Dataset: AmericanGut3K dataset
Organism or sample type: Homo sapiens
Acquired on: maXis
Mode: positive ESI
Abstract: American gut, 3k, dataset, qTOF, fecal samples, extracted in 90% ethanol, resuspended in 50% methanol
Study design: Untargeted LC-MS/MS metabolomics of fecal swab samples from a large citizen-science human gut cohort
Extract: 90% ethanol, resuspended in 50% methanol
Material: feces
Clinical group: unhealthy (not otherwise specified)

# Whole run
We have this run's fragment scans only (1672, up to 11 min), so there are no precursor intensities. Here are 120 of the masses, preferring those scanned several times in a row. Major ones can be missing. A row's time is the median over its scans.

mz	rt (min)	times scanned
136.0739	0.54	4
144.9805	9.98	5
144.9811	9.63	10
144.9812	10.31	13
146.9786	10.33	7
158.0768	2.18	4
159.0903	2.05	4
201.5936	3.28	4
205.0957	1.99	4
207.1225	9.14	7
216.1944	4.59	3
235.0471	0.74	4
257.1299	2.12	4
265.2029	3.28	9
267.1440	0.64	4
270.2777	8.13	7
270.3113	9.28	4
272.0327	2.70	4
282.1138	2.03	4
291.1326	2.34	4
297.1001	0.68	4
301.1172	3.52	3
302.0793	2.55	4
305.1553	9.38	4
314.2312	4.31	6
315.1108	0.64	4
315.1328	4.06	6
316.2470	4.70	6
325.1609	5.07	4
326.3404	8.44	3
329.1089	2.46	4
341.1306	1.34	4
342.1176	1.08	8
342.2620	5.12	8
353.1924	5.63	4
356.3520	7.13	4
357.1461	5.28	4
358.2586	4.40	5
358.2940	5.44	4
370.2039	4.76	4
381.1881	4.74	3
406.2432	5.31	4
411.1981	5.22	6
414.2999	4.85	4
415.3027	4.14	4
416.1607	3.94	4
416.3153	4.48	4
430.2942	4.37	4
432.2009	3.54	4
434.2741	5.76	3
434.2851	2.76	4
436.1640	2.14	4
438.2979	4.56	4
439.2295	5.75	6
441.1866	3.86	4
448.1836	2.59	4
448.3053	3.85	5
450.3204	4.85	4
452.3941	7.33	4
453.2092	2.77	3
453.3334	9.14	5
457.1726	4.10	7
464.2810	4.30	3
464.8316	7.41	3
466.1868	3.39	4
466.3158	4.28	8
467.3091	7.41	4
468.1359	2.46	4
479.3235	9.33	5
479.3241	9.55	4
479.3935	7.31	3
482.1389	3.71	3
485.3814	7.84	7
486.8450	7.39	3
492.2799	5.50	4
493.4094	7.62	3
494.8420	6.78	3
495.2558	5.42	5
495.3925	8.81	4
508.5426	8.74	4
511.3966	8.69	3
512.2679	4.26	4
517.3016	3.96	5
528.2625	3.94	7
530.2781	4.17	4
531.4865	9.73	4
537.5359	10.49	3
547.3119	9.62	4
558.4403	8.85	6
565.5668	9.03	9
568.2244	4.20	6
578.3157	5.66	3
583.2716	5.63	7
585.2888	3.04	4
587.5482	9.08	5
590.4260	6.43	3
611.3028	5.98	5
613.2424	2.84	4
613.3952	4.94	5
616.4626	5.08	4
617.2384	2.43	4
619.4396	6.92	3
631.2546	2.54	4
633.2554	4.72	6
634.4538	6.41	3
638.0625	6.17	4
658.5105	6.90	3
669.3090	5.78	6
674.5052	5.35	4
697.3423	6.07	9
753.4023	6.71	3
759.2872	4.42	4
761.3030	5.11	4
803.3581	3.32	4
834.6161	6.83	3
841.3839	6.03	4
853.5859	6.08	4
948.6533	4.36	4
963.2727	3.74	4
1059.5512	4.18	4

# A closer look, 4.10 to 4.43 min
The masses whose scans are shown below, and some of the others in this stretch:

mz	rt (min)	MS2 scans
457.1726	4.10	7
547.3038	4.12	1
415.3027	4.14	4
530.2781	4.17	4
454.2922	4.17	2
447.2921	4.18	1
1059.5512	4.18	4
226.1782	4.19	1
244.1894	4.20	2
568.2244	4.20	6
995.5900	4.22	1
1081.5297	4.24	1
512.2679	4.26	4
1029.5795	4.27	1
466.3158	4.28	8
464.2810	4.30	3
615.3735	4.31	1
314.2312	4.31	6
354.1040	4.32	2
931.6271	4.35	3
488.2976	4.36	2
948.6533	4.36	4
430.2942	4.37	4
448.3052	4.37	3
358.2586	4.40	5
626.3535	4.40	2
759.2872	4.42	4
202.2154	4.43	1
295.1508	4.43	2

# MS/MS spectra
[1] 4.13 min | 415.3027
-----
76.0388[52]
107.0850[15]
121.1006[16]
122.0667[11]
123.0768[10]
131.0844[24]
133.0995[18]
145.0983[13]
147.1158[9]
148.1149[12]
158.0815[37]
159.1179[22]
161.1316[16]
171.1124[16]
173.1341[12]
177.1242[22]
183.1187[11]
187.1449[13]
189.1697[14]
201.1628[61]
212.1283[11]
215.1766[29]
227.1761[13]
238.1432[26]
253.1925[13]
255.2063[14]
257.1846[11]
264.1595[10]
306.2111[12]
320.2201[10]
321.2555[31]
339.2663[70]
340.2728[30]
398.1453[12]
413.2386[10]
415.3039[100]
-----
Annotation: By mass alone: 161.1316 C12H17+, 158.0815 C7H12NO3+, 121.1006 C9H13+, 107.0850 C8H11+, 76.0388 C2H6NO2+.

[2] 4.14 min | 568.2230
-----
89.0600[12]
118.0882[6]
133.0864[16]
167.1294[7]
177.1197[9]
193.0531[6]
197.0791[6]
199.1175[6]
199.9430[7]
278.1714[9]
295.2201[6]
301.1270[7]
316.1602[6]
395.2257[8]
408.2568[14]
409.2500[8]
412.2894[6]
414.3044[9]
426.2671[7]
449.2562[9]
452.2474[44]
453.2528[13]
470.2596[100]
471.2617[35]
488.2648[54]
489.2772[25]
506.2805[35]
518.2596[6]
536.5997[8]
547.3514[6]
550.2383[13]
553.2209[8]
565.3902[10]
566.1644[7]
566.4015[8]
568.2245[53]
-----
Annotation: Neutral losses: SO3 to 488.2648. By mass alone: 133.0864 C6H13O3+, 89.0600 C4H9O2+.

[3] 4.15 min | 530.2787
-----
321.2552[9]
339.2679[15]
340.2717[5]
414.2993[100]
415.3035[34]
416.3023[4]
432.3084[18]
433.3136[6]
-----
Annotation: Assigned ions: 432.3084 C26H42NO4+, 339.2679 C24H35O+. Likely glycodeoxycholic acid 3-sulfate, CC(CCC(=O)NCC(=O)O)C1CCC2C3CCC4CC(OS(=O)(=O)O)CCC4(C)C3CC(O)C12C or a close isomer (C26H43NO8S, [M+H]+). Class: Steroids and steroid derivatives.
Ranked candidates for C26H43NO8S [M+H]+: glycodeoxycholic acid 3-sulfate, CC(CCC(=O)NCC(=O)O)C1CCC2C3CCC4CC(OS(=O)(=O)O)CCC4(C)C3CC(O)C12C (37%) | CC(CCC(=O)NCC(=O)O)C1CCC2C3C(O)CC4CC(OS(=O)(=O)O)CCC4(C)C3CCC12C (8%) | glycochenodeoxycholic acid 7-sulfate, CC(CCC(=O)NCC(=O)O)C1CCC2C3C(OS(=O)(=O)O)CC4CC(O)CCC4(C)C3CCC12C (5%) | none of these (50%)

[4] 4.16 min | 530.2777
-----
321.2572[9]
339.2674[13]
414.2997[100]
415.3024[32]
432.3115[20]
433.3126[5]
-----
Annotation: Peaks explained: 432.3115 C26H42NO4+, 339.2674 C24H35O+, 321.2572 C24H33+. The ion is C26H44NO8S+.

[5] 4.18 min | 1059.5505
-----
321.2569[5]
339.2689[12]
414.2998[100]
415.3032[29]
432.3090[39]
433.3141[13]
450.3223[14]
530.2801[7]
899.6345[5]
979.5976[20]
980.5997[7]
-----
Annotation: Comes out with scan 3, and together they fit one molecule, C26H43NO8S, as [M+H]+ there and [2M+H]+ here. So this ion is probably C52H87N2O16S2+.

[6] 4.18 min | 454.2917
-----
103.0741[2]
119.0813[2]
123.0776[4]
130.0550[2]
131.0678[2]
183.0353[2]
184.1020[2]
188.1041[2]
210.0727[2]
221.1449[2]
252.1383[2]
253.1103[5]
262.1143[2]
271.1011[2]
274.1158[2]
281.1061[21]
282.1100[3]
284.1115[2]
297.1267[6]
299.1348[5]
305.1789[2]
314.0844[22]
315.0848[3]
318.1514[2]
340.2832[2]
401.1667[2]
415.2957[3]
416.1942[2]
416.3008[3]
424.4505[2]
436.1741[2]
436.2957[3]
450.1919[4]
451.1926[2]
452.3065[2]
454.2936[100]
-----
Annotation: The ion is C26H41NNaO4+. This ion alone may not settle the call.

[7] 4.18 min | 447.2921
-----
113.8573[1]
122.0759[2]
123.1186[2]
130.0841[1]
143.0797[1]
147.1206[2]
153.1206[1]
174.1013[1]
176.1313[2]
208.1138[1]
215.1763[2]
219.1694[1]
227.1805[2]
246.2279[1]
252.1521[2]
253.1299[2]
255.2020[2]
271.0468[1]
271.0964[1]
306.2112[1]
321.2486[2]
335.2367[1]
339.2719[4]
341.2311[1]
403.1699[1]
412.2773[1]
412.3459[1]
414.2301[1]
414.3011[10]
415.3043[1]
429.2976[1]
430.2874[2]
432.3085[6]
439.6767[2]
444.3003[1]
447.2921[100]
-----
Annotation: Tentative composition C21H44NaO8+. This ion alone may not settle the call.

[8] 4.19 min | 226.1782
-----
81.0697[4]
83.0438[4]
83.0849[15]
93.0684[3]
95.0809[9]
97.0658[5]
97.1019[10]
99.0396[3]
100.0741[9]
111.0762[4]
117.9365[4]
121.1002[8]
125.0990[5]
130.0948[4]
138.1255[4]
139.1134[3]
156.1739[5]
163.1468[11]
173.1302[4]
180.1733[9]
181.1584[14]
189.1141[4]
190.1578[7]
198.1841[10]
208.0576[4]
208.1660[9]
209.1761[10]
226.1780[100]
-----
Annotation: Neutral losses: CO to 198.1841, 2 H2O to 190.1578, CH2O2 to 180.1733. By mass alone: 156.1739 C10H22N+, 121.1002 C9H13+, 83.0849 C6H11+, 81.0697 C6H9+.

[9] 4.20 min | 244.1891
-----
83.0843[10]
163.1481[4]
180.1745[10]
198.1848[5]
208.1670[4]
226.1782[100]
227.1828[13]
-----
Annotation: The ion is C13H26NO3+. This scan alone may not settle the call.

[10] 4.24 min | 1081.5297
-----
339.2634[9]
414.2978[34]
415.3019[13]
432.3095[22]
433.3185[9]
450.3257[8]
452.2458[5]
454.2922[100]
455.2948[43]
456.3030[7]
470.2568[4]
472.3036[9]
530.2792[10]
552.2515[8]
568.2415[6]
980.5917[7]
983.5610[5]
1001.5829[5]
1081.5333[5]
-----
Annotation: Appears at about the same time as scan 3, and the two masses fit one molecule, C26H43NO8S, as [M+H]+ there and [2M+Na]+ here. So this ion is probably C52H86N2NaO16S2+.

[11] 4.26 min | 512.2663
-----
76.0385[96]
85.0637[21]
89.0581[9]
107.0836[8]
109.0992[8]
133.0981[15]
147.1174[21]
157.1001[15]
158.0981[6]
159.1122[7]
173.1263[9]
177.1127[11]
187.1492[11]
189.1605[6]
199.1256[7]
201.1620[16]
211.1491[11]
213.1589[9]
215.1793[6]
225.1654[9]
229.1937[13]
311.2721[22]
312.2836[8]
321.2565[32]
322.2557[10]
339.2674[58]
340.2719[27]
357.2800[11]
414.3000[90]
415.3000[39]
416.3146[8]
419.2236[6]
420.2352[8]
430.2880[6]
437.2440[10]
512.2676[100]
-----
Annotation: C26H42NO7S+; most likely C26H41NO7S as [M+H]+. No structure assigned. This scan alone may not settle the call.
Ranked candidates: CC(CCC(=O)NCC(=O)O)C1CCC2C3CC=C4CC(OS(=O)(=O)O)CCC4(C)C3CCC12C as [M+H]+ (29%) | CC(CCC(=O)NCC(=O)O)C1CCC2C3C(O)CC4CC(OS(=O)(=O)O)CCC4(C)C3CCC12C as [M+H-H2O]+ (5%) | none of these (66%)

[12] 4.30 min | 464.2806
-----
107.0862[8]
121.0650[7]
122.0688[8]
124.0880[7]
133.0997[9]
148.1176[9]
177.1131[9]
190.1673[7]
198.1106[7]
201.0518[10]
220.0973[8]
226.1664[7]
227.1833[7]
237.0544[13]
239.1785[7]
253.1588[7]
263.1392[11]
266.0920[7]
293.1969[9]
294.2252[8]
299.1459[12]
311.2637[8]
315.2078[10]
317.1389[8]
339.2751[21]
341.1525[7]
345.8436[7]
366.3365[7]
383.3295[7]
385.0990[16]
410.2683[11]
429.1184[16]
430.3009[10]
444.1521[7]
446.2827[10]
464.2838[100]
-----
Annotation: Tentative composition C26H42NO4S+. This scan alone may not settle the call.

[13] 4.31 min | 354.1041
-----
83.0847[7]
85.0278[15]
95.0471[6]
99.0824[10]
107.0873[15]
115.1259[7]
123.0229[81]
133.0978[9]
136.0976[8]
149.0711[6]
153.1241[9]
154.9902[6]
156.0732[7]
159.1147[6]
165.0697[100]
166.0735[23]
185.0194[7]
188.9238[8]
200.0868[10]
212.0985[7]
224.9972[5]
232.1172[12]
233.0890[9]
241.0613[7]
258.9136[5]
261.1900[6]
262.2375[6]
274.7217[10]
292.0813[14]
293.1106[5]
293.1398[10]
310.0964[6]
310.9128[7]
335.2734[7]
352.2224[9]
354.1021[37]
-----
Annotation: By mass alone: 85.0278 C4H5O2+, 83.0847 C6H11+.

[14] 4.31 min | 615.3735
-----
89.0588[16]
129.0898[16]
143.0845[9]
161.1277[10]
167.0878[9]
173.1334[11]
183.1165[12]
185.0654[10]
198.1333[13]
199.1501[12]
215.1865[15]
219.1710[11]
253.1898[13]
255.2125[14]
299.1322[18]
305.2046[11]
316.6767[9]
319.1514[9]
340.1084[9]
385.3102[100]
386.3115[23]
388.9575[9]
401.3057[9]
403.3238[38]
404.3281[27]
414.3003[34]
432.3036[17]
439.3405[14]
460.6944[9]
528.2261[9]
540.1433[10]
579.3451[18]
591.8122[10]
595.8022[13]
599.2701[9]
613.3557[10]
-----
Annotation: Assigned ions: 439.3405 C26H47O5+, 385.3102 C26H41O2+, 299.1322 C11H23O9+, 183.1165 C14H15+, 129.0898 C7H13O2+, 89.0588 C4H9O2+. The ion is C32H55O11+.

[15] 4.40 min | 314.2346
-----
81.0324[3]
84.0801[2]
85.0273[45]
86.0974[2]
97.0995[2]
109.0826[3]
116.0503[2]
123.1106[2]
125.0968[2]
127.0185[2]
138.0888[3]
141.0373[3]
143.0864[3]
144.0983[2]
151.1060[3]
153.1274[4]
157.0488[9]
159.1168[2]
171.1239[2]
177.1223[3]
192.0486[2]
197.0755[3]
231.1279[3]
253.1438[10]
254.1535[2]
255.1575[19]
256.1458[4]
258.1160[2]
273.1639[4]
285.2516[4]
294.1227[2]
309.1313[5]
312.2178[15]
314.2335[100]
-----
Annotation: Tentative composition C17H32NO4+. This scan alone may not settle the call.

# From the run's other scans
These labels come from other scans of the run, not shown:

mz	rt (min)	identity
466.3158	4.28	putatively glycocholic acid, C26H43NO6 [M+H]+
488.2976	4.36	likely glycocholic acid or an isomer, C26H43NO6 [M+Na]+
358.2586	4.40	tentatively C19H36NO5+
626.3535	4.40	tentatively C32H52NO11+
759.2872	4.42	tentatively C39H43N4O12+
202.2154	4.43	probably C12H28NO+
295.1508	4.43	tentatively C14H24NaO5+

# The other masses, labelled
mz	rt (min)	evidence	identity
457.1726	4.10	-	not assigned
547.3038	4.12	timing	probably [M+NH4]+ of the molecule that gives 530.2781 (likely glycodeoxycholic acid 3-sulfate or an isomer)
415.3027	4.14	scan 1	not assigned
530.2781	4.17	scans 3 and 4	likely glycodeoxycholic acid 3-sulfate or an isomer, C26H43NO8S [M+H]+
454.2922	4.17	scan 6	probably C26H41NNaO4+
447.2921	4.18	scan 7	tentatively C21H44NaO8+
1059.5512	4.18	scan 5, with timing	probably [2M+H]+ of the molecule that gives 530.2781 (likely glycodeoxycholic acid 3-sulfate or an isomer)
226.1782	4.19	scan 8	not assigned
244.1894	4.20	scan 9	probably C13H26NO3+
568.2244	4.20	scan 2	not assigned
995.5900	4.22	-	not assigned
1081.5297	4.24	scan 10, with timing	probably [2M+Na]+ of the molecule that gives 530.2781 (likely glycodeoxycholic acid 3-sulfate or an isomer)
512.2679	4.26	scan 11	probably C26H41NO7S [M+H]+
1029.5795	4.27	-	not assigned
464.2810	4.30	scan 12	tentatively C26H42NO4S+
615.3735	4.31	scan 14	probably C32H55O11+
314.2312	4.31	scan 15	tentatively C17H32NO4+
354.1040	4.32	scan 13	not assigned
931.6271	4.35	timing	probably [2M+H]+ of the molecule that gives 466.3158 (putatively glycocholic acid)
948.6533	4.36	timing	probably [2M+NH4]+ of the molecule that gives 488.2976 (likely glycocholic acid or an isomer)
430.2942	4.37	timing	probably [M+H-2H2O]+ of the molecule that gives 488.2976 (likely glycocholic acid or an isomer)
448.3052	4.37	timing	probably [M+H-H2O]+ of the molecule that gives 488.2976 (likely glycocholic acid or an isomer)

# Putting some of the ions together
- At 4.17 min, 4 masses probably come from one molecule, likely glycodeoxycholic acid 3-sulfate or an isomer (C26H43NO8S): 530.2781 [M+H]+, 547.3038 [M+NH4]+, 1059.5512 [2M+H]+ and 1081.5297 [2M+Na]+.
- At 4.28 min, 2 masses probably come from one molecule, putatively glycocholic acid (C26H43NO6): 466.3158 [M+H]+ and 931.6271 [2M+H]+.
- At 4.36 min, 4 masses probably come from one molecule, likely glycocholic acid or an isomer (C26H43NO6): 488.2976 [M+Na]+, 448.3052 [M+H-H2O]+, 430.2942 [M+H-2H2O]+ and 948.6533 [2M+NH4]+.